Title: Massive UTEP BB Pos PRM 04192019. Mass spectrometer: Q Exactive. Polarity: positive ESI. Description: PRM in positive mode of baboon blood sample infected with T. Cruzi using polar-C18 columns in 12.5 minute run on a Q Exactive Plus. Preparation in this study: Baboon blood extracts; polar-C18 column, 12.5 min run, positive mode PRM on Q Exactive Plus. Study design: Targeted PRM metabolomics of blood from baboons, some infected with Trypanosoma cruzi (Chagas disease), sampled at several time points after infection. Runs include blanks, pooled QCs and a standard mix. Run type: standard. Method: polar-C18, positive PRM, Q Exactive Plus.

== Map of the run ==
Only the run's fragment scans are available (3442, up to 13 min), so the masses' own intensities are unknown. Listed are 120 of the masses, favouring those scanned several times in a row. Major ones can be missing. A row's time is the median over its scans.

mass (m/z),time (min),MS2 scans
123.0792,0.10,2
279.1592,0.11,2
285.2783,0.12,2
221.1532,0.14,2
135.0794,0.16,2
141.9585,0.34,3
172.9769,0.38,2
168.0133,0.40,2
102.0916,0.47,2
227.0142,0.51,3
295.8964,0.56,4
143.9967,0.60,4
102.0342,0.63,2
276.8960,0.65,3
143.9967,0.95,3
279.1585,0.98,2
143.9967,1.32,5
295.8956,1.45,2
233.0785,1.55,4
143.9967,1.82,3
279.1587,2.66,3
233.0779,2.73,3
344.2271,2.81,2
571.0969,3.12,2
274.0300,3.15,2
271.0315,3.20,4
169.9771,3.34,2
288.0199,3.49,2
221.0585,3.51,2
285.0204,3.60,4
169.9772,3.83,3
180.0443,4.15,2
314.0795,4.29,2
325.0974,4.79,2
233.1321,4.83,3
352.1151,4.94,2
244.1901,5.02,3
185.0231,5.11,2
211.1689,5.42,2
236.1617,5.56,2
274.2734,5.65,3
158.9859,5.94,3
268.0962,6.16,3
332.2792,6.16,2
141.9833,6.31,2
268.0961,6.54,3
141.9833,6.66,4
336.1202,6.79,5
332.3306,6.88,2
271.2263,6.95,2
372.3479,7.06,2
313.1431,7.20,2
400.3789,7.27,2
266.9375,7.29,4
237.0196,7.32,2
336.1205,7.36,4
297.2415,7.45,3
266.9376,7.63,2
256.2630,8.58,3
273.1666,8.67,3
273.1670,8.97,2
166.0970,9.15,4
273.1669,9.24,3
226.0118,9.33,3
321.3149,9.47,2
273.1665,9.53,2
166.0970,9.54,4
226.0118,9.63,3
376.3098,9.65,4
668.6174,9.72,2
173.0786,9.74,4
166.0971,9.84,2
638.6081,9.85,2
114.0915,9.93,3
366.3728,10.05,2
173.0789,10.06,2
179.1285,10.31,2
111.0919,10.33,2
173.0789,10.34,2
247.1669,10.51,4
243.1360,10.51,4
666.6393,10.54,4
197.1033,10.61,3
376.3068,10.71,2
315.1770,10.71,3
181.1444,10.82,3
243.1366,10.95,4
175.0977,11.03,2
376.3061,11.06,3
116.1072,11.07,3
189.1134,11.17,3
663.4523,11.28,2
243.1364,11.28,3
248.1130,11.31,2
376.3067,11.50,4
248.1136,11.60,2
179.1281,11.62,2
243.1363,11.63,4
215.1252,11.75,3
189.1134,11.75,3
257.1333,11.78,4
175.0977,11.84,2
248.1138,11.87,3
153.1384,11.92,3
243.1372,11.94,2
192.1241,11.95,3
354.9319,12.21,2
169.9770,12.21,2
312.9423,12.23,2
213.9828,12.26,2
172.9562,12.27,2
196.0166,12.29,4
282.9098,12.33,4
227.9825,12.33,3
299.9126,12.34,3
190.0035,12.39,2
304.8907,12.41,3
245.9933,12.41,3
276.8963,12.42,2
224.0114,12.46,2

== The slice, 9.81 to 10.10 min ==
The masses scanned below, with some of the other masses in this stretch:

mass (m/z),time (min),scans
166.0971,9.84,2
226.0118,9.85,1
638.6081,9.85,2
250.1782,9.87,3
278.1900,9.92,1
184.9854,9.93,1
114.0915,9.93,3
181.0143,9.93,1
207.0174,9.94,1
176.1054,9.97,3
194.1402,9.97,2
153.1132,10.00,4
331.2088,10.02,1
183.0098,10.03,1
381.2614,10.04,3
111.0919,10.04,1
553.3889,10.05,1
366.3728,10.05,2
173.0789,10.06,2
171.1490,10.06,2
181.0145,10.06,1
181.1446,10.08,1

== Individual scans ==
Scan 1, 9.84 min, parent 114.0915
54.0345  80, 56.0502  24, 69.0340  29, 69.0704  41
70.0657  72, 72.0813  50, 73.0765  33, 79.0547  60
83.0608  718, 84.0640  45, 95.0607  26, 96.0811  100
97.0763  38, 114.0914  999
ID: Ion C6H12NO+, likely [M+H]+ of C6H11NO; structure open.

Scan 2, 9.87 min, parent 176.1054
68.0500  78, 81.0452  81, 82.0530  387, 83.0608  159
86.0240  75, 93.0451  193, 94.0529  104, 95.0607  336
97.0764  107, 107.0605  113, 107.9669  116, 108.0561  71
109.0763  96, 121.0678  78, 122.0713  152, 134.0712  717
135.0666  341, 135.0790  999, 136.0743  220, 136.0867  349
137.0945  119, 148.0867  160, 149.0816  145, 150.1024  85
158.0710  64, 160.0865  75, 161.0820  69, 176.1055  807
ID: By mass alone: 160.0865 C9H10N3+, 148.0867 C8H10N3+, 136.0867 C7H10N3+, 135.0666 C6H7N4+, 134.0712 C7H8N3+, 122.0713 C6H8N3+, 109.0763 C6H9N2+, 107.0605 C6H7N2+, 97.0764 C5H9N2+, 68.0500 C4H6N+.

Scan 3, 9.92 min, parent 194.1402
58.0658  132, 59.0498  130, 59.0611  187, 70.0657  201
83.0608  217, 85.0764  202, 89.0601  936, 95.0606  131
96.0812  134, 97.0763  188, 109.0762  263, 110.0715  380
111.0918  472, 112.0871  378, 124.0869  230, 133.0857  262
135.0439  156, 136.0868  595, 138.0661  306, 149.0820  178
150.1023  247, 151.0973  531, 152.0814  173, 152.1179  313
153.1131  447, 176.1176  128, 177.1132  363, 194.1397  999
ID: Best ion formula, uncertain: C9H16N5+.
Assigned peaks:
- 58.0658 C3H8N+
- 59.0611 C2H7N2+
- 70.0657 C4H8N+
- 83.0608 C4H7N2+
- 85.0764 C4H9N2+
- 95.0606 C5H7N2+ (C4H9N3 lost)
- 96.0812 C6H10N+ (C3H6N4 lost)
- 97.0763 C5H9N2+ (C4H7N3 lost)
- 109.0762 C6H9N2+ (C3H7N3 lost)
- 110.0715 C5H8N3+ (C4H8N2 lost)
- 111.0918 C6H11N2+ (C3H5N3 lost)
- 112.0871 C5H10N3+ (C4H6N2 lost)
- 124.0869 C6H10N3+ (C3H6N2 lost)
- 136.0868 C7H10N3+ (C2H6N2 lost)
- 149.0820 C7H9N4+ (C2H7N lost)
- 150.1023 C8H12N3+ (CH4N2 lost)
- 151.0973 C7H11N4+ (C2H5N lost)
- 152.1179 C8H14N3+ (CH2N2 lost)
- 153.1131 C7H13N4+ (C2H3N lost)
- 194.1397 precursor

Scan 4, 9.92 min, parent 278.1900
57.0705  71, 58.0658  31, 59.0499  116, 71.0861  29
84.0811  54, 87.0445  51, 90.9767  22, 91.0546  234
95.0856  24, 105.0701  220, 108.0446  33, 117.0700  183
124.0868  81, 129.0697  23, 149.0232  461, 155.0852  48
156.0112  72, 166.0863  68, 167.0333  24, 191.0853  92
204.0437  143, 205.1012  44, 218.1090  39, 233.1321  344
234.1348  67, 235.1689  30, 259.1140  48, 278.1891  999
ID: Ion formula C20H24N+; adduct and structure open. Likely class: Dibenzocycloheptenes.
Assigned peaks:
- 57.0705 C4H9+
- 58.0658 C3H8N+
- 71.0861 C5H11+
- 84.0811 C5H10N+
- 91.0546 C7H7+
- 95.0856 C7H11+
- 105.0701 C8H9+
- 117.0700 C9H9+
- 129.0697 C10H9+
- 155.0852 C12H11+
- 191.0853 C15H11+ (C5H13N lost)
- 205.1012 C16H13+ (C4H11N lost)
- 233.1321 C18H17+ (C2H7N lost)
- 278.1891 precursor

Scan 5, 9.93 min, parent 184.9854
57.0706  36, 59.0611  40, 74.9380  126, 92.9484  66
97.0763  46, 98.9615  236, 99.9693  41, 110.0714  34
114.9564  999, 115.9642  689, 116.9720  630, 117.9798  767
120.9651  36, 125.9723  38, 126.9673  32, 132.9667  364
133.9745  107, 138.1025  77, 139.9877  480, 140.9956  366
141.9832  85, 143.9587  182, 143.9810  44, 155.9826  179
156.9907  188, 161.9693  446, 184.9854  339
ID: Likely inorganic or metal-containing ion.

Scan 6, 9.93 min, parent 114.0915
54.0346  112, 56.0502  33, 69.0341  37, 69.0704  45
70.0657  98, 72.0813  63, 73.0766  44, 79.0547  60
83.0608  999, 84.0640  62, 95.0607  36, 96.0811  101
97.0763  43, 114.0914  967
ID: Ion formula C6H12NO+; adduct and structure open.

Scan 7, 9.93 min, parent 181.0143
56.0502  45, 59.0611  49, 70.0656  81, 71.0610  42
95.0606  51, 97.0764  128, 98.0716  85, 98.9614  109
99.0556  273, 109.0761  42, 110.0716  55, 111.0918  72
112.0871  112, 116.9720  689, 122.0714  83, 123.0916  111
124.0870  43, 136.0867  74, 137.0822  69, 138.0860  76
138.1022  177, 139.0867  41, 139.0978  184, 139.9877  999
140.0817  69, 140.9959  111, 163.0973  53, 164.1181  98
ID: Probably not a sample metabolite as such: nickel adduct ion, NiC6H9N3+.

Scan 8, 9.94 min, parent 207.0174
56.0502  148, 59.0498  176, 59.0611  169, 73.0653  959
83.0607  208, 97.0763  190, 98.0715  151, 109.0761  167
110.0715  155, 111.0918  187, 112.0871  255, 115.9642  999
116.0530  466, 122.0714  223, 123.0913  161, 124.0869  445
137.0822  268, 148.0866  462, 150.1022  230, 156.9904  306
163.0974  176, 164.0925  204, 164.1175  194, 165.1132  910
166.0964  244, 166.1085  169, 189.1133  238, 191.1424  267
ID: By mass alone: 83.0607 C4H7N2+, 59.0611 C2H7N2+, 59.0498 C3H7O+, 56.0502 C3H6N+.

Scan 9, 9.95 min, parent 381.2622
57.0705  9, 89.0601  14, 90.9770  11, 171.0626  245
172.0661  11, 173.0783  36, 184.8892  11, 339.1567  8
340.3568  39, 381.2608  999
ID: Best ion formula, uncertain: C20H38NaO5+.
Assigned peaks:
- 171.0626 C6H12NaO4+
- 173.0783 C6H14NaO4+
- 381.2608 precursor

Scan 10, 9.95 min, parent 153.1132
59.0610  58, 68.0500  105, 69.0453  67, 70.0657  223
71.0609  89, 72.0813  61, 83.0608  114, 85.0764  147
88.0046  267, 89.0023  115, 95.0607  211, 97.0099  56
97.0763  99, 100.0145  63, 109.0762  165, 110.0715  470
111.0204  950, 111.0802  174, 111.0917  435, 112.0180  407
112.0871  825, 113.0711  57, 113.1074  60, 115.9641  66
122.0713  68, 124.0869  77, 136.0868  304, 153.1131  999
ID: Best ion formula, uncertain: C7H13N4+.
Assigned peaks:
- 59.0610 C2H7N2+ (C5H6N2 lost)
- 68.0500 C4H6N+ (C3H7N3 lost)
- 69.0453 C3H5N2+ (C4H8N2 lost)
- 70.0657 C4H8N+ (C3H5N3 lost)
- 71.0609 C3H7N2+ (C4H6N2 lost)
- 72.0813 C4H10N+ (C3H3N3 lost)
- 83.0608 C4H7N2+ (C3H6N2 lost)
- 85.0764 C4H9N2+ (C3H4N2 lost)
- 95.0607 C5H7N2+ (C2H6N2 lost)
- 97.0763 C5H9N2+ (C2H4N2 lost)
- 109.0762 C6H9N2+ (CH4N2 lost)
- 110.0715 C5H8N3+ (C2H5N lost)
- 111.0917 C6H11N2+ (CH2N2 lost)
- 112.0871 C5H10N3+ (C2H3N lost)
- 113.1074 C6H13N2+ (CN2 lost)
- 122.0713 C6H8N3+ (CH5N lost)
- 124.0869 C6H10N3+ (CH3N lost)
- 136.0868 C7H10N3+ (NH3 lost)
- 153.1131 precursor

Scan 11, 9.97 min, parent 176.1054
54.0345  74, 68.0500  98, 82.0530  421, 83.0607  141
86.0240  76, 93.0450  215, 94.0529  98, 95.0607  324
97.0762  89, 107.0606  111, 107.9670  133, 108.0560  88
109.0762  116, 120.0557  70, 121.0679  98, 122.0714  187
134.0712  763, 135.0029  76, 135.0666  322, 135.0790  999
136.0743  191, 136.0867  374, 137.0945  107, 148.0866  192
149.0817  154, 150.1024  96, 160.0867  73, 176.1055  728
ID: By mass alone: 160.0867 C9H10N3+, 148.0866 C8H10N3+, 136.0867 C7H10N3+, 135.0666 C6H7N4+, 134.0712 C7H8N3+, 122.0714 C6H8N3+, 120.0557 C6H6N3+, 109.0762 C6H9N2+, 108.0560 C5H6N3+, 107.0606 C6H7N2+, 97.0762 C5H9N2+, 68.0500 C4H6N+, 54.0345 C3H4N+.

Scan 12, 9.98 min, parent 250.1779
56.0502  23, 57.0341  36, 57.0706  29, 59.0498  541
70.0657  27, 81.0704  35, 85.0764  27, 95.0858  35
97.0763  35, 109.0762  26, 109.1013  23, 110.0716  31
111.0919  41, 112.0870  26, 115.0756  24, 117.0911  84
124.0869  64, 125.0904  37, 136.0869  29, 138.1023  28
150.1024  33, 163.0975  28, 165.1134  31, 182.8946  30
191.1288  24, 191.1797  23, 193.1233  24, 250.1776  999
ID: By mass alone: 117.0911 C6H13O2+, 95.0858 C7H11+, 81.0704 C6H9+, 70.0657 C4H8N+, 59.0498 C3H7O+, 57.0706 C4H9+, 57.0341 C3H5O+.

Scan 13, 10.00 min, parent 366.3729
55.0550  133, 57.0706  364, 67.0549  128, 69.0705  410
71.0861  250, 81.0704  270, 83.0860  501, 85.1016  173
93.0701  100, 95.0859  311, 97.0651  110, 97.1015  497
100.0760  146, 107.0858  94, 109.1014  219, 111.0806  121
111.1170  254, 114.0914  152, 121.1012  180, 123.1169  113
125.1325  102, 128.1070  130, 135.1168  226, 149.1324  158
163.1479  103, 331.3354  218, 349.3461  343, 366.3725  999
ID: Ion C24H48NO+, likely [M+H]+ of C24H47NO; structure open.
Assigned peaks:
- 55.0550 C4H7+
- 57.0706 C4H9+
- 67.0549 C5H7+
- 69.0705 C5H9+
- 71.0861 C5H11+
- 81.0704 C6H9+
- 83.0860 C6H11+
- 85.1016 C6H13+
- 93.0701 C7H9+
- 95.0859 C7H11+
- 97.0651 C6H9O+
- 97.1015 C7H13+
- 100.0760 C5H10NO+
- 107.0858 C8H11+
- 109.1014 C8H13+
- 111.0806 C7H11O+
- 111.1170 C8H15+
- 114.0914 C6H12NO+
- 121.1012 C9H13+
- 123.1169 C9H15+
- 125.1325 C9H17+
- 128.1070 C7H14NO+
- 135.1168 C10H15+
- 149.1324 C11H17+
- 163.1479 C12H19+
- 331.3354 C24H43+ (H2O + NH3 lost)
- 349.3461 C24H45O+ (NH3 lost)
- 366.3725 precursor

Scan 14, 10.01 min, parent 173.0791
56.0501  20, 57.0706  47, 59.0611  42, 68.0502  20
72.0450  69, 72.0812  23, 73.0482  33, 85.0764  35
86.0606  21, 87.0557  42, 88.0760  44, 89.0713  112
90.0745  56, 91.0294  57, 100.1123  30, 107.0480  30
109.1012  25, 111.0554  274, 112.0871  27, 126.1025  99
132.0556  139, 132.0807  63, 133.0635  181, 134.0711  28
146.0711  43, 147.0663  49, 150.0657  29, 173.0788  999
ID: Best ion formula, uncertain: C7H10N4Na+. Another ion of the same compound would help confirm this.

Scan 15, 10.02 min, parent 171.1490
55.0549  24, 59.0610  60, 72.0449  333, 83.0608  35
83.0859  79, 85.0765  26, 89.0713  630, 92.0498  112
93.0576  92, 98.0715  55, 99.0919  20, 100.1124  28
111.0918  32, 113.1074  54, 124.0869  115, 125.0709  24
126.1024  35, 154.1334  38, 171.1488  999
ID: Ion C9H19N2O+, likely [M+H]+ of C9H18N2O; structure open.
Assigned peaks:
- 59.0610 C2H7N2+
- 72.0449 C3H6NO+ (C6H13N lost)
- 83.0608 C4H7N2+ (C5H12O lost)
- 83.0859 C6H11+ (C3H8N2O lost)
- 85.0765 C4H9N2+ (C5H10O lost)
- 89.0713 C3H9N2O+ (C6H10 lost)
- 92.0498 C6H6N+
- 93.0576 C6H7N+•
- 100.1124 C6H14N+ (C3H5NO lost)
- 111.0918 C6H11N2+ (C3H8O lost)
- 113.1074 C6H13N2+ (C3H6O lost)
- 171.1488 precursor
Structure candidates for C9H18N2O [M+H]+, most likely first:
- 26% 3-Cyclohexyl-1,1-dimethylurea, CN(C)C(=O)NC1CCCCC1
- 74% none of these

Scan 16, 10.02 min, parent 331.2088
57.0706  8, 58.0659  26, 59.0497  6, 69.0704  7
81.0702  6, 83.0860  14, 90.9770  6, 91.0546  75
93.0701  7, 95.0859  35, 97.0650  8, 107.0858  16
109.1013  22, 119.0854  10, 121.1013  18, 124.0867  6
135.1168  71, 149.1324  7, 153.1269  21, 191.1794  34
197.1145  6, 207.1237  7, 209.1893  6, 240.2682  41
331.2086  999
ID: By mass alone: 149.1324 C11H17+, 135.1168 C10H15+, 124.0867 C6H10N3+, 121.1013 C9H13+, 119.0854 C9H11+, 109.1013 C8H13+, 107.0858 C8H11+, 97.0650 C6H9O+, 95.0859 C7H11+, 93.0701 C7H9+, 91.0546 C7H7+, 83.0860 C6H11+, 81.0702 C6H9+, 69.0704 C5H9+, 59.0497 C3H7O+, 58.0659 C3H8N+, 57.0706 C4H9+.

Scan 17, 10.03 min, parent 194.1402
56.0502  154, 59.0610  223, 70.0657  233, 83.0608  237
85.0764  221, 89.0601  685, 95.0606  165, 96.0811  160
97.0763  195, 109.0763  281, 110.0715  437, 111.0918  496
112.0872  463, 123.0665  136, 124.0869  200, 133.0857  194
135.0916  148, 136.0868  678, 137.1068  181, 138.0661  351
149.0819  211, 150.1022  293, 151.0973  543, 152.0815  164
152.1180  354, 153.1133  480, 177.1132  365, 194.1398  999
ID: Best ion formula, uncertain: C9H16N5+.
Assigned peaks:
- 56.0502 C3H6N+
- 59.0610 C2H7N2+
- 70.0657 C4H8N+
- 83.0608 C4H7N2+
- 85.0764 C4H9N2+
- 95.0606 C5H7N2+ (C4H9N3 lost)
- 96.0811 C6H10N+ (C3H6N4 lost)
- 97.0763 C5H9N2+ (C4H7N3 lost)
- 109.0763 C6H9N2+ (C3H7N3 lost)
- 110.0715 C5H8N3+ (C4H8N2 lost)
- 111.0918 C6H11N2+ (C3H5N3 lost)
- 112.0872 C5H10N3+ (C4H6N2 lost)
- 123.0665 C5H7N4+ (C4H9N lost)
- 124.0869 C6H10N3+ (C3H6N2 lost)
- 135.0916 C8H11N2+ (CH5N3 lost)
- 136.0868 C7H10N3+ (C2H6N2 lost)
- 137.1068 C8H13N2+ (CH3N3 lost)
- 149.0819 C7H9N4+ (C2H7N lost)
- 150.1022 C8H12N3+ (CH4N2 lost)
- 151.0973 C7H11N4+ (C2H5N lost)
- 152.1180 C8H14N3+ (CH2N2 lost)
- 153.1133 C7H13N4+ (C2H3N lost)
- 194.1398 precursor

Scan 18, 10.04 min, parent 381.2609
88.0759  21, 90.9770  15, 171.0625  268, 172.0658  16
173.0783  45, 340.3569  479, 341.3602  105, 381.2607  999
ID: Best ion formula, uncertain: C20H38NaO5+. Another ion of the same compound would help confirm this.

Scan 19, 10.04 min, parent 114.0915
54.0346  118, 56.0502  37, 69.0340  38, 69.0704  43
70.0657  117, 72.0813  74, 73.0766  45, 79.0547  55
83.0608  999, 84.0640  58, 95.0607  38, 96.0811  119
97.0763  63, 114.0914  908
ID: Ion C6H12NO+, likely [M+H]+ of C6H11NO; structure open.

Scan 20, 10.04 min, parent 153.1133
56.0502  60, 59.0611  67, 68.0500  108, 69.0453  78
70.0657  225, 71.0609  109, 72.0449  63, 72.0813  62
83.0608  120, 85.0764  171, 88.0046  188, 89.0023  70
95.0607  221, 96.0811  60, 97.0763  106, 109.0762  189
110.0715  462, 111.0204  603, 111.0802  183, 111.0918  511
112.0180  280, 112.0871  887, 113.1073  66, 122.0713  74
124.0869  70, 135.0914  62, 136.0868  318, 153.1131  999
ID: Best ion formula, uncertain: C7H13N4+.
Assigned peaks:
- 56.0502 C3H6N+ (C4H7N3 lost)
- 59.0611 C2H7N2+ (C5H6N2 lost)
- 68.0500 C4H6N+ (C3H7N3 lost)
- 69.0453 C3H5N2+ (C4H8N2 lost)
- 70.0657 C4H8N+ (C3H5N3 lost)
- 71.0609 C3H7N2+ (C4H6N2 lost)
- 72.0813 C4H10N+ (C3H3N3 lost)
- 83.0608 C4H7N2+ (C3H6N2 lost)
- 85.0764 C4H9N2+ (C3H4N2 lost)
- 95.0607 C5H7N2+ (C2H6N2 lost)
- 96.0811 C6H10N+ (CH3N3 lost)
- 97.0763 C5H9N2+ (C2H4N2 lost)
- 109.0762 C6H9N2+ (CH4N2 lost)
- 110.0715 C5H8N3+ (C2H5N lost)
- 111.0918 C6H11N2+ (CH2N2 lost)
- 112.0871 C5H10N3+ (C2H3N lost)
- 113.1073 C6H13N2+ (CN2 lost)
- 122.0713 C6H8N3+ (CH5N lost)
- 124.0869 C6H10N3+ (CH3N lost)
- 136.0868 C7H10N3+ (NH3 lost)
- 153.1131 precursor

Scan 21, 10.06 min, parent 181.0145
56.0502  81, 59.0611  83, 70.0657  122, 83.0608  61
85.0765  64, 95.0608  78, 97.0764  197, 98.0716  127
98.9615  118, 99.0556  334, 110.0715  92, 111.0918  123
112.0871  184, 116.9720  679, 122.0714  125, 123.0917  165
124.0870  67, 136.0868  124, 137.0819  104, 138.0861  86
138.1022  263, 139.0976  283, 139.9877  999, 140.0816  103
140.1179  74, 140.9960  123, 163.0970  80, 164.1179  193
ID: Probably not a sample metabolite as such: nickel adduct ion, NiC6H9N3+.

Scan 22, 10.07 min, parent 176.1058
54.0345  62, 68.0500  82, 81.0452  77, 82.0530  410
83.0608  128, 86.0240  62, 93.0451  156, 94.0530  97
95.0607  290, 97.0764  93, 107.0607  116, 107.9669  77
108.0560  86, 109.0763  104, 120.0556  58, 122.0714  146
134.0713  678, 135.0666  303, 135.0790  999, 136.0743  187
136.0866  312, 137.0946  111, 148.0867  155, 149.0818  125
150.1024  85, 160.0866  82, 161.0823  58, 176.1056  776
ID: By mass alone: 161.0823 C8H9N4+, 160.0866 C9H10N3+, 148.0867 C8H10N3+, 136.0866 C7H10N3+, 135.0666 C6H7N4+, 134.0713 C7H8N3+, 122.0714 C6H8N3+, 120.0556 C6H6N3+, 109.0763 C6H9N2+, 108.0560 C5H6N3+, 107.0607 C6H7N2+, 68.0500 C4H6N+, 54.0345 C3H4N+.

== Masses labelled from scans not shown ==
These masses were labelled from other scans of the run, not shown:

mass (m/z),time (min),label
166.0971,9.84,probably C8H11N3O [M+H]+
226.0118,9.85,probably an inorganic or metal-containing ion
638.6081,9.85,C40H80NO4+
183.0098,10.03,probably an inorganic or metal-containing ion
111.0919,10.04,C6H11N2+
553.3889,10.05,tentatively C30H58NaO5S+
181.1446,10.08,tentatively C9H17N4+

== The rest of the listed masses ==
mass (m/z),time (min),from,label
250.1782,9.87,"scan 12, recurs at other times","unlabelled (perhaps background, or a peak's tail)"
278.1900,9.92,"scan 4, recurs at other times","C20H24N+ (perhaps background, or a peak's tail)"
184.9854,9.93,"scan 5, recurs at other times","probably an inorganic or metal-containing ion (perhaps background, or a peak's tail)"
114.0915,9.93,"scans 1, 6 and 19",probably C6H11NO [M+H]+
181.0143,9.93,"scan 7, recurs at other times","probably a nickel adduct ion (perhaps background, or a peak's tail)"
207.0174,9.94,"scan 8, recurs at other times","unlabelled (perhaps background, or a peak's tail)"
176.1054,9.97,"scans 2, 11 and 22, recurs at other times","unlabelled (perhaps background, or a peak's tail)"
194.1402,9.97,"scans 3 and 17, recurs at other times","tentatively C9H16N5+ (perhaps background, or a peak's tail)"
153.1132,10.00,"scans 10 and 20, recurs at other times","tentatively C7H13N4+ (perhaps background, or a peak's tail)"
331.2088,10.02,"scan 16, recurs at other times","unlabelled (perhaps background, or a peak's tail)"
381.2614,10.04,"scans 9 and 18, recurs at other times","tentatively C20H38NaO5+ (perhaps background, or a peak's tail)"
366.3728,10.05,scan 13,probably C24H47NO [M+H]+
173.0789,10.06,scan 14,tentatively C7H10N4Na+
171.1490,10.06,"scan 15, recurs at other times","probably C9H18N2O [M+H]+ (perhaps background, or a peak's tail)"
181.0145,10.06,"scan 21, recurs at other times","probably a nickel adduct ion (perhaps background, or a peak's tail)"